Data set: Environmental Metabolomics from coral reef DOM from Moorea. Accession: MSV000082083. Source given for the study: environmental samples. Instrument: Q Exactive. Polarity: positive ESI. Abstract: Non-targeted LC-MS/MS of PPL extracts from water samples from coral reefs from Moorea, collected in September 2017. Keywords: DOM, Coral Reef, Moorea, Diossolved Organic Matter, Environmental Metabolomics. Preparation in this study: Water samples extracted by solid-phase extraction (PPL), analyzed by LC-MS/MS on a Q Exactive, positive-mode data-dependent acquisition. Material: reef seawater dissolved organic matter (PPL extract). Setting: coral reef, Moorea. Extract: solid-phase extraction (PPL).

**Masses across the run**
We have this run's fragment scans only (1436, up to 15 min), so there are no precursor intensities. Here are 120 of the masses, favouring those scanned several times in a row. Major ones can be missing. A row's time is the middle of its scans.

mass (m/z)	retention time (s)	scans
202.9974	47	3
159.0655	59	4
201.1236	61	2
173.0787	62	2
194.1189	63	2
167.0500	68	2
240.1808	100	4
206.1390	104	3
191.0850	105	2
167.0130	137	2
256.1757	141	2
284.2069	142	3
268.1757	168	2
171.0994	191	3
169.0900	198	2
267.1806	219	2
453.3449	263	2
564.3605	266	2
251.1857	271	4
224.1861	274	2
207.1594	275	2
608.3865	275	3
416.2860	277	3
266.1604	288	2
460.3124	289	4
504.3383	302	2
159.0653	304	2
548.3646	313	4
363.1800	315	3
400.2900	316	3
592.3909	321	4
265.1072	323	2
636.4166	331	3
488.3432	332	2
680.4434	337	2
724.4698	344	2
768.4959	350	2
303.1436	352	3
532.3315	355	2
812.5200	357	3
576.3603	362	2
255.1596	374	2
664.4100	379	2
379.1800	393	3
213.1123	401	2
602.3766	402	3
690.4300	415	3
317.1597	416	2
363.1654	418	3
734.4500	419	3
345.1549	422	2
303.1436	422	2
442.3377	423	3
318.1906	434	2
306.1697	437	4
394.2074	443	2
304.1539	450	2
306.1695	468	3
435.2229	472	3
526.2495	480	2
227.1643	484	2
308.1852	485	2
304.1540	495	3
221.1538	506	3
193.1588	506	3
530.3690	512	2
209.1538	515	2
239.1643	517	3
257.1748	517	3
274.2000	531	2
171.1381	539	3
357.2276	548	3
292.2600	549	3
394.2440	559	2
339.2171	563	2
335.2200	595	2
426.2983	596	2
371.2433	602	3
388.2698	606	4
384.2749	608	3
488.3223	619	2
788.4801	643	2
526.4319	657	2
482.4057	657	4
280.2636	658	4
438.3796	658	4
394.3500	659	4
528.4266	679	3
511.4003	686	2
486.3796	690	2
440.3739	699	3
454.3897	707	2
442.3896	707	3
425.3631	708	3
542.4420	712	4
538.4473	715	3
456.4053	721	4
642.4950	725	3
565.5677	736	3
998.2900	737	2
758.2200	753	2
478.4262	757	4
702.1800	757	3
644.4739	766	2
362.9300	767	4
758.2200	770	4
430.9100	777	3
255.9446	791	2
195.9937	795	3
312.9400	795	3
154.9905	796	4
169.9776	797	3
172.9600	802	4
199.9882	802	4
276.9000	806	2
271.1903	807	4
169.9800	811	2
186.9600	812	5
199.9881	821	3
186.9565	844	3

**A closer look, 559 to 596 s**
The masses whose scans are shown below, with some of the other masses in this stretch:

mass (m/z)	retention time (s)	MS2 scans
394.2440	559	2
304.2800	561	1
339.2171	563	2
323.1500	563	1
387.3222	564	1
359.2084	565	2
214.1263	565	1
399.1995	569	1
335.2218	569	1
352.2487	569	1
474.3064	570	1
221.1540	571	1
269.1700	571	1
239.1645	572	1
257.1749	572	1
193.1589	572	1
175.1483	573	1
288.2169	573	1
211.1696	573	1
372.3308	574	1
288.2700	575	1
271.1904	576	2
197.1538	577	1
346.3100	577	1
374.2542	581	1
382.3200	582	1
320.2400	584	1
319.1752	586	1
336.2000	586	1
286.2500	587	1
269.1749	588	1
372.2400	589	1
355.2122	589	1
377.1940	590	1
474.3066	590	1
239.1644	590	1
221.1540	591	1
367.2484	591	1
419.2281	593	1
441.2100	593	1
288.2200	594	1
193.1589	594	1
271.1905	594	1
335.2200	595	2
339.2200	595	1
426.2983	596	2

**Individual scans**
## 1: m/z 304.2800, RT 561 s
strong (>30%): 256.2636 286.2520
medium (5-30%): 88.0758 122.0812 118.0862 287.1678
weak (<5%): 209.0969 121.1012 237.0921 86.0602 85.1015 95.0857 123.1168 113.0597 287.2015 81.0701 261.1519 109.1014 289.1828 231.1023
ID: Fragments with one fitting formula: 88.0758 C4H10NO+.

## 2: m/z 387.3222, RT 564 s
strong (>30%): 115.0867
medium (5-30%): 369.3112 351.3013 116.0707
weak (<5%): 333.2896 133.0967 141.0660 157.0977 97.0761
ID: Tentatively 3-hydroxyhexadecanoyl ornithine, CCCCCCCCCCCCCC(O)CC(=O)NC(CCCN)C(=O)O or a related isomer (C21H42N2O4, [M+H]+). Confidence 0.62. Class: Carboxylic acids and derivatives.
Peak assignments: 115.0867 = C5H11N2O+; 116.0707 = C5H10NO2+; 351.3013 = C21H39N2O2+; 369.3112 = C21H41N2O3+

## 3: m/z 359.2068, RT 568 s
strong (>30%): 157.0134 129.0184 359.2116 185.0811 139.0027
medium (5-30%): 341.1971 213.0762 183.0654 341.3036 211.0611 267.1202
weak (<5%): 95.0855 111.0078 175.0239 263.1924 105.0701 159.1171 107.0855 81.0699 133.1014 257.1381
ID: Precursor loses H2O to 341.1971. Fragments with one fitting formula: 157.0134 C6H5O5+, 129.0184 C5H5O4+.

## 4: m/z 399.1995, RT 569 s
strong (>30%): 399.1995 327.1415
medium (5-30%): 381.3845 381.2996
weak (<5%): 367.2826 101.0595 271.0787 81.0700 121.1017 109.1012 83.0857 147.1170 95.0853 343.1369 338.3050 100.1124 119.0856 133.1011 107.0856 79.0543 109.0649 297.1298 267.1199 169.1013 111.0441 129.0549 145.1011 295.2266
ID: Ion formula probably C18H32NaO8+. Confidence 0.85.
Peak assignments: 79.0543 = C6H7+; 81.0700 = C6H9+; 83.0857 = C6H11+; 95.0853 = C7H11+; 101.0595 = C5H9O2+; 107.0856 = C8H11+; 109.0649 = C7H9O+; 109.1012 = C8H13+; 111.0441 = C6H7O2+; 119.0856 = C9H11+; 121.1017 = C9H13+; 129.0549 = C6H9O3+; 133.1011 = C10H13+; 147.1170 = C11H15+; 169.1013 = C13H13+; 267.1199 = C12H20NaO5+; 271.0787 = C10H16NaO7+; 327.1415 = C14H24NaO7+; 343.1369 = C14H24NaO8+; 399.1995 = C18H32NaO8+ precursor

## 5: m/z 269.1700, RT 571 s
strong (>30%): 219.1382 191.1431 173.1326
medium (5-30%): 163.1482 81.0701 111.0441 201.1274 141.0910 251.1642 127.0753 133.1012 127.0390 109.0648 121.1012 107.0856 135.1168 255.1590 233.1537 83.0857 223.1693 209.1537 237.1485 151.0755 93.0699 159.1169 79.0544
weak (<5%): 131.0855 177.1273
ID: Fragments with one fitting formula: 163.1482 C12H19+, 135.1168 C10H15+, 133.1012 C10H13+, 121.1012 C9H13+, 109.0648 C7H9O+, 107.0856 C8H11+, 93.0699 C7H9+, 83.0857 C6H11+, 81.0701 C6H9+, 79.0544 C6H7+.

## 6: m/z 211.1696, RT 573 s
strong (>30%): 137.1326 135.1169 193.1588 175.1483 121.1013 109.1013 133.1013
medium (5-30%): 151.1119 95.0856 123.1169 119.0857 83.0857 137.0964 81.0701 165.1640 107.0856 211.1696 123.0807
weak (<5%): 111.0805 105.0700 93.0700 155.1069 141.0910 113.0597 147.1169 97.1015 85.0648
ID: The ion is C13H23O2+. Confidence 1.00.
Peak assignments: 81.0701 = C6H9+; 83.0857 = C6H11+; 95.0856 = C7H11+; 107.0856 = C8H11+; 109.1013 = C8H13+; 111.0805 = C7H11O+; 121.1013 = C9H13+; 123.0807 = C8H11O+; 123.1169 = C9H15+; 133.1013 = C10H13+; 135.1169 = C10H15+; 137.0964 = C9H13O+; 137.1326 = C10H17+; 151.1119 = C10H15O+; 165.1640 = C12H21+; 175.1483 = C13H19+; 193.1588 = C13H21O+; 211.1696 = C13H23O2+ precursor

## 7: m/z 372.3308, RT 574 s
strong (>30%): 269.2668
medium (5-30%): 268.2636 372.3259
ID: Ion formula probably C21H43N2O3+. The selected precursor is its M+1 isotope peak.

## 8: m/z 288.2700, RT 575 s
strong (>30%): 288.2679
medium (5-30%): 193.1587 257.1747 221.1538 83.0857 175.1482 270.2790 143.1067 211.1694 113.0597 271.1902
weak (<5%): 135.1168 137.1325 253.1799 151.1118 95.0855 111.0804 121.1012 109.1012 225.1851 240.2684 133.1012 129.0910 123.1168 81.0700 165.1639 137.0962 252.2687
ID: Fragments with one fitting formula: 137.1325 C10H17+, 135.1168 C10H15+, 133.1012 C10H13+, 123.1168 C9H15+, 121.1012 C9H13+, 109.1012 C8H13+, 95.0855 C7H11+, 83.0857 C6H11+.

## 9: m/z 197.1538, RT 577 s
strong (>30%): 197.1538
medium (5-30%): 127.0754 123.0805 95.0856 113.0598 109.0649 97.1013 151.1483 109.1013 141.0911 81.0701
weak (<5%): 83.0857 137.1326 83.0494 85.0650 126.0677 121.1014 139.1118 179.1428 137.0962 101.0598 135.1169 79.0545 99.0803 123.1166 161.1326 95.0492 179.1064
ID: The ion is C12H21O2+. Confidence 1.00.
Peak assignments: 79.0545 = C6H7+; 81.0701 = C6H9+; 83.0494 = C5H7O+; 83.0857 = C6H11+; 85.0650 = C5H9O+; 95.0492 = C6H7O+; 95.0856 = C7H11+; 97.1013 = C7H13+; 99.0803 = C6H11O+; 101.0598 = C5H9O2+; 109.0649 = C7H9O+; 109.1013 = C8H13+; 113.0598 = C6H9O2+; 121.1014 = C9H13+; 123.0805 = C8H11O+; 123.1166 = C9H15+; 127.0754 = C7H11O2+; 135.1169 = C10H15+; 137.0962 = C9H13O+; 137.1326 = C10H17+; 139.1118 = C9H15O+; 141.0911 = C8H13O2+; 151.1483 = C11H19+; 161.1326 = C12H17+; 179.1428 = C12H19O+; 197.1538 = C12H21O2+ precursor

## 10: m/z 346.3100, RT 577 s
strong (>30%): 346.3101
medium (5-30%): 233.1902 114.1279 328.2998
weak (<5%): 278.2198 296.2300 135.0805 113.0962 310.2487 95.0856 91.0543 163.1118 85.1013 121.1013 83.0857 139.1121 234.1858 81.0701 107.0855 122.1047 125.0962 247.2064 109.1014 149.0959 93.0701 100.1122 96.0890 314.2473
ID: The ion is C23H40NO+. This scan alone may not settle the call. Confidence 0.91.
Peak assignments: 81.0701 = C6H9+; 83.0857 = C6H11+; 85.1013 = C6H13+; 91.0543 = C7H7+; 95.0856 = C7H11+; 113.0962 = C7H13O+; 114.1279 = C7H16N+; 121.1013 = C9H13+; 135.0805 = C9H11O+; 139.1121 = C9H15O+; 163.1118 = C11H15O+; 233.1902 = C16H25O+; 234.1858 = C15H24NO+; 328.2998 = C23H38N+; 346.3101 = C23H40NO+ precursor

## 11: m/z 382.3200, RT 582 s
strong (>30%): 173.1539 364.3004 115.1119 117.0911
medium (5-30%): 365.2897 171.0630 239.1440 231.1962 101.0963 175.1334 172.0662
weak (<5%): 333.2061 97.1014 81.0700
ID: Fragments with one fitting formula: 173.1539 C10H21O2+, 117.0911 C6H13O2+, 115.1119 C7H15O+, 101.0963 C6H13O+.

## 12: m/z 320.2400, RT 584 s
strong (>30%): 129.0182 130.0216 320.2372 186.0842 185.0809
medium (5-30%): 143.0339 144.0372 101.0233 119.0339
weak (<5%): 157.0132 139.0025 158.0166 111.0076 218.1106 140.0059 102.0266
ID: Fragments with one fitting formula: 119.0339 C4H7O4+, 101.0233 C4H5O3+.

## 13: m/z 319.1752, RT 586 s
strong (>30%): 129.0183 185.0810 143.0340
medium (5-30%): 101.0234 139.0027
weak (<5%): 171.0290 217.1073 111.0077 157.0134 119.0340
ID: Likely formula C15H26O7 ([M+H]+, ion C15H27O7+). Confidence 1.00. Class: Carboxylic acids and derivatives.
Chance of each structure for C15H26O7 [M+H]+: CCCCOC(=O)CC(O)(CC(=O)OCCCC)C(=O)OC (in silico), p=0.12; CCCCOC(=O)CC(O)(CC(=O)OC)C(=O)OCCCC (in silico), p=0.07; CCCCOC(CC(=O)OC)(CC(=O)OCCC)C(=O)OC, p=0.03; something else, p=0.78
Peak assignments: 101.0234 = C4H5O3+; 129.0183 = C5H5O4+; 143.0340 = C6H7O4+; 171.0290 = C7H7O5+; 185.0810 = C9H13O4+

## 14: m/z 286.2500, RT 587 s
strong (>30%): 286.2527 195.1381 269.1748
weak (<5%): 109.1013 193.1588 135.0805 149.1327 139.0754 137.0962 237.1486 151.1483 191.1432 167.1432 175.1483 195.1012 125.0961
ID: Fragments with one fitting formula: 151.1483 C11H19+, 149.1327 C11H17+, 109.1013 C8H13+.

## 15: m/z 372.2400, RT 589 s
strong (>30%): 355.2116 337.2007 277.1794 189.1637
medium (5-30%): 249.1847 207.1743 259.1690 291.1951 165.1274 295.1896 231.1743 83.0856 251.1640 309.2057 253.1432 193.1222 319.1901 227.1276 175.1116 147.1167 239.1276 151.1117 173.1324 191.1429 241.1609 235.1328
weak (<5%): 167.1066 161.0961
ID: Likely formula C19H30O6 ([M+NH4]+, ion C19H34NO6+). Confidence 0.99.
Peak assignments: 83.0856 = C6H11+; 147.1167 = C11H15+; 151.1117 = C10H15O+; 161.0961 = C11H13O+; 165.1274 = C11H17O+; 167.1066 = C10H15O2+; 173.1324 = C13H17+; 175.1116 = C12H15O+; 189.1637 = C14H21+; 191.1429 = C13H19O+; 193.1222 = C12H17O2+; 207.1743 = C14H23O+; 227.1276 = C12H19O4+; 231.1743 = C16H23O+; 239.1276 = C13H19O4+; 249.1847 = C16H25O2+; 251.1640 = C15H23O3+; 253.1432 = C14H21O4+; 259.1690 = C17H23O2+; 277.1794 = C17H25O3+; 291.1951 = C18H27O3+; 295.1896 = C17H27O4+; 309.2057 = C18H29O4+; 319.1901 = C19H27O4+; 337.2007 = C19H29O5+; 355.2116 = C19H31O6+

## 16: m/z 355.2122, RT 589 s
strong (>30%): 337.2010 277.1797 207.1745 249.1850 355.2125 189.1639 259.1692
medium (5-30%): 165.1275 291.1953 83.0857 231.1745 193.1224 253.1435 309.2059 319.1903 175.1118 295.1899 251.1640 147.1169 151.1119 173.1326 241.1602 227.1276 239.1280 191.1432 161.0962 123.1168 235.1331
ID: Elutes with scan 15, and together they fit one molecule, C19H30O6, as [M+NH4]+ there and [M+H]+ here. So this ion is probably C19H31O6+.
Peak assignments: 83.0857 = C6H11+; 123.1168 = C9H15+; 147.1169 = C11H15+; 151.1119 = C10H15O+; 161.0962 = C11H13O+; 165.1275 = C11H17O+; 173.1326 = C13H17+; 175.1118 = C12H15O+; 189.1639 = C14H21+; 191.1432 = C13H19O+; 193.1224 = C12H17O2+; 207.1745 = C14H23O+; 227.1276 = C12H19O4+; 231.1745 = C16H23O+; 235.1331 = C14H19O3+; 239.1280 = C13H19O4+; 249.1850 = C16H25O2+; 251.1640 = C15H23O3+; 253.1435 = C14H21O4+; 259.1692 = C17H23O2+; 277.1797 = C17H25O3+; 291.1953 = C18H27O3+; 295.1899 = C17H27O4+; 309.2059 = C18H29O4+; 319.1903 = C19H27O4+; 337.2010 = C19H29O5+; 355.2125 = C19H31O6+ precursor

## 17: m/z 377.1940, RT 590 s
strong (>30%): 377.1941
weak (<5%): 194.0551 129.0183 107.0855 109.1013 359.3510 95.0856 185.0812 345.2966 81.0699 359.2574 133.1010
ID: Comes out with scan 15, and together they fit one molecule, C19H30O6, as [M+NH4]+ there and [M+Na]+ here. The ion is then C19H30NaO6+.
Peak assignments: 81.0699 = C6H9+; 95.0856 = C7H11+; 107.0855 = C8H11+; 109.1013 = C8H13+; 129.0183 = C5H5O4+; 133.1010 = C10H13+; 185.0812 = C9H13O4+; 377.1941 = C19H30NaO6+ precursor

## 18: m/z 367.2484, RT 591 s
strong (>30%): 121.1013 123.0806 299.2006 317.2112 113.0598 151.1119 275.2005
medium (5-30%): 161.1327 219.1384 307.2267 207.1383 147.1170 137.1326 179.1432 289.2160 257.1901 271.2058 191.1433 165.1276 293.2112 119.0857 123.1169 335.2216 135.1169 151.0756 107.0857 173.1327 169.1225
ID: The ion is C21H35O5+. Confidence 1.00.
Peak assignments: 107.0857 = C8H11+; 113.0598 = C6H9O2+; 119.0857 = C9H11+; 121.1013 = C9H13+; 123.0806 = C8H11O+; 123.1169 = C9H15+; 135.1169 = C10H15+; 137.1326 = C10H17+; 147.1170 = C11H15+; 151.0756 = C9H11O2+; 151.1119 = C10H15O+; 161.1327 = C12H17+; 165.1276 = C11H17O+; 169.1225 = C10H17O2+; 173.1327 = C13H17+; 179.1432 = C12H19O+; 191.1433 = C13H19O+; 207.1383 = C13H19O2+; 219.1384 = C14H19O2+; 257.1901 = C18H25O+; 271.2058 = C19H27O+; 275.2005 = C18H27O2+; 289.2160 = C19H29O2+; 293.2112 = C18H29O3+; 299.2006 = C20H27O2+; 307.2267 = C19H31O3+; 317.2112 = C20H29O3+; 335.2216 = C20H31O4+

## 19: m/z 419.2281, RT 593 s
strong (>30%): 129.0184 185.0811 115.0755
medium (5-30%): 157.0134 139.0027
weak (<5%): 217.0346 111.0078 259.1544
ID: Tentatively CCCCOC(=O)COC(=O)CC(O)(CC(=O)OCCCC)C(=O)OCCCC or a related isomer (C20H34O9, [M+H]+). Confidence 0.51. Class: Carboxylic acids and derivatives.
Peak assignments: 115.0755 = C6H11O2+; 129.0184 = C5H5O4+; 157.0134 = C6H5O5+; 185.0811 = C9H13O4+

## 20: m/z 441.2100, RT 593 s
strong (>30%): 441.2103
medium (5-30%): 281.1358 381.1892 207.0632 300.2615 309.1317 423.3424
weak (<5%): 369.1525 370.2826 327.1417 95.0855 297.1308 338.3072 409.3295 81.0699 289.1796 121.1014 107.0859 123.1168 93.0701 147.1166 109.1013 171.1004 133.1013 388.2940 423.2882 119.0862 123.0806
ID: Elutes with scan 19, and together they fit one molecule, C20H34O9, as [M+H]+ there and [M+Na]+ here. The ion is then C20H34NaO9+.
Peak assignments: 81.0699 = C6H9+; 95.0855 = C7H11+; 107.0859 = C8H11+; 121.1014 = C9H13+; 123.1168 = C9H15+; 207.0632 = C9H12NaO4+; 281.1358 = C13H22NaO5+; 289.1796 = C18H25O3+; 297.1308 = C13H22NaO6+; 309.1317 = C14H22NaO6+; 327.1417 = C14H24NaO7+; 369.1525 = C16H26NaO8+; 381.1892 = C18H30NaO7+; 441.2103 = C20H34NaO9+ precursor

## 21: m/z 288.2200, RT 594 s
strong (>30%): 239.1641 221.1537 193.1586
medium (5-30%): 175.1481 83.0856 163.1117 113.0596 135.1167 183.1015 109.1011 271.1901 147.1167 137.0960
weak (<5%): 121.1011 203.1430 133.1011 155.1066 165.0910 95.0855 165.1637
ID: Fragments with one fitting formula: 109.1011 C8H13+, 83.0856 C6H11+.

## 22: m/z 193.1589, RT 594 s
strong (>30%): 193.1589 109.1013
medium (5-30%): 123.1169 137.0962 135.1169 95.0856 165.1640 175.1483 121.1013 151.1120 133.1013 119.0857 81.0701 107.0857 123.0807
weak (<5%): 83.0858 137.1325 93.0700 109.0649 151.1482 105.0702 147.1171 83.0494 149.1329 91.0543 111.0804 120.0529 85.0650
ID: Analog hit: 3-(2-methylpropyl)-3a,4,5,6-tetrahydro-2-benzofuran-1(3h)-one | CC(C)CC1OC(=O)C2=CCCCC21 | [M+H-H2O]+ | delta +16.0313 | +CH4. (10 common, 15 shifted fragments) That gives C13H21O+. The scaffold is a hypothesis.
Peak assignments: 81.0701 = C6H9+; 83.0494 = C5H7O+; 83.0858 = C6H11+; 85.0650 = C5H9O+; 91.0543 = C7H7+; 93.0700 = C7H9+; 95.0856 = C7H11+; 105.0702 = C8H9+; 107.0857 = C8H11+; 109.0649 = C7H9O+; 109.1013 = C8H13+; 111.0804 = C7H11O+; 119.0857 = C9H11+; 121.1013 = C9H13+; 123.0807 = C8H11O+; 123.1169 = C9H15+; 133.1013 = C10H13+; 135.1169 = C10H15+; 137.0962 = C9H13O+; 137.1325 = C10H17+; 147.1171 = C11H15+; 149.1329 = C11H17+; 151.1120 = C10H15O+; 151.1482 = C11H19+; 165.1640 = C12H21+; 175.1483 = C13H19+; 193.1589 = C13H21O+ precursor

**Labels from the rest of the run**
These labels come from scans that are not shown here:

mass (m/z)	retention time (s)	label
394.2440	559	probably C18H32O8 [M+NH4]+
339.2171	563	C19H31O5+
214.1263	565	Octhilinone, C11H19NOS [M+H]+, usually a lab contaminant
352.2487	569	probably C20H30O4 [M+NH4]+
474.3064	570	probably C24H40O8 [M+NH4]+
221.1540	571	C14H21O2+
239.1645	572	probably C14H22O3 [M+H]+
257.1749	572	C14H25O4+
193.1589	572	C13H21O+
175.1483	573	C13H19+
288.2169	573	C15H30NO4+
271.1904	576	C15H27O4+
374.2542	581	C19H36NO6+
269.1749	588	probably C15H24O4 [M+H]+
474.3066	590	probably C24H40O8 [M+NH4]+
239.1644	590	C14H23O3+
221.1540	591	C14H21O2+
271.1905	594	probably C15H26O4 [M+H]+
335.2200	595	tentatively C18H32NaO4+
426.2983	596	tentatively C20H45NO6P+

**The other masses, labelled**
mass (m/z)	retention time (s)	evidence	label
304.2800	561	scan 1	unassigned
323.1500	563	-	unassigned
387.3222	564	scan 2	tentatively 3-hydroxyhexadecanoyl ornithine or an isomer, C21H42N2O4 [M+H]+
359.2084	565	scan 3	unassigned
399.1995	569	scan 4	tentatively C18H32NaO8+
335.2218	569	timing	probably [M+H]+ of the molecule that gives 352.2487 (C20H30O4)
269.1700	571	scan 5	unassigned
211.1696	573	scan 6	C13H23O2+
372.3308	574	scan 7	perhaps an isotope peak of C21H43N2O3+
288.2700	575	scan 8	unassigned
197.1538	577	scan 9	C12H21O2+
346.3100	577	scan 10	probably C23H40NO+
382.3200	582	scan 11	unassigned
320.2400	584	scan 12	unassigned
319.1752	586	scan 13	probably C15H26O7 [M+H]+
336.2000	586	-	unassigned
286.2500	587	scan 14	unassigned
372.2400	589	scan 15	probably C19H30O6 [M+NH4]+
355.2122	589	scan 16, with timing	probably [M+H]+ of the molecule that gives 372.2400 (C19H30O6)
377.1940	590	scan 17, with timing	probably [M+Na]+ of the molecule that gives 372.2400 (C19H30O6)
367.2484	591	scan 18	C21H35O5+
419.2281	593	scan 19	tentatively CCCCOC(=O)COC(=O)CC(O)(CC(=O)OCCCC)C(=O)OCCCC or an isomer, C20H34O9 [M+H]+, usually a lab contaminant
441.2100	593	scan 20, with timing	probably [M+Na]+ of the molecule that gives 419.2281 (C20H34O9), usually a lab contaminant
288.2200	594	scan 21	unassigned
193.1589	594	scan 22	C13H21O+
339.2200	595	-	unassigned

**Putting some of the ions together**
- At 569 s, 2 masses probably come from one molecule, C20H30O4: 352.2487 [M+NH4]+ and 335.2218 [M+H]+.
- At 589 s, 3 masses probably come from one molecule, C19H30O6: 372.2400 [M+NH4]+, 355.2122 [M+H]+ and 377.1940 [M+Na]+.
- At 593 s, 2 masses probably come from one molecule, tentatively CCCCOC(=O)COC(=O)CC(O)(CC(=O)OCCCC)C(=O)OCCCC or an isomer (C20H34O9), usually a lab contaminant: 419.2281 [M+H]+ and 441.2100 [M+Na]+.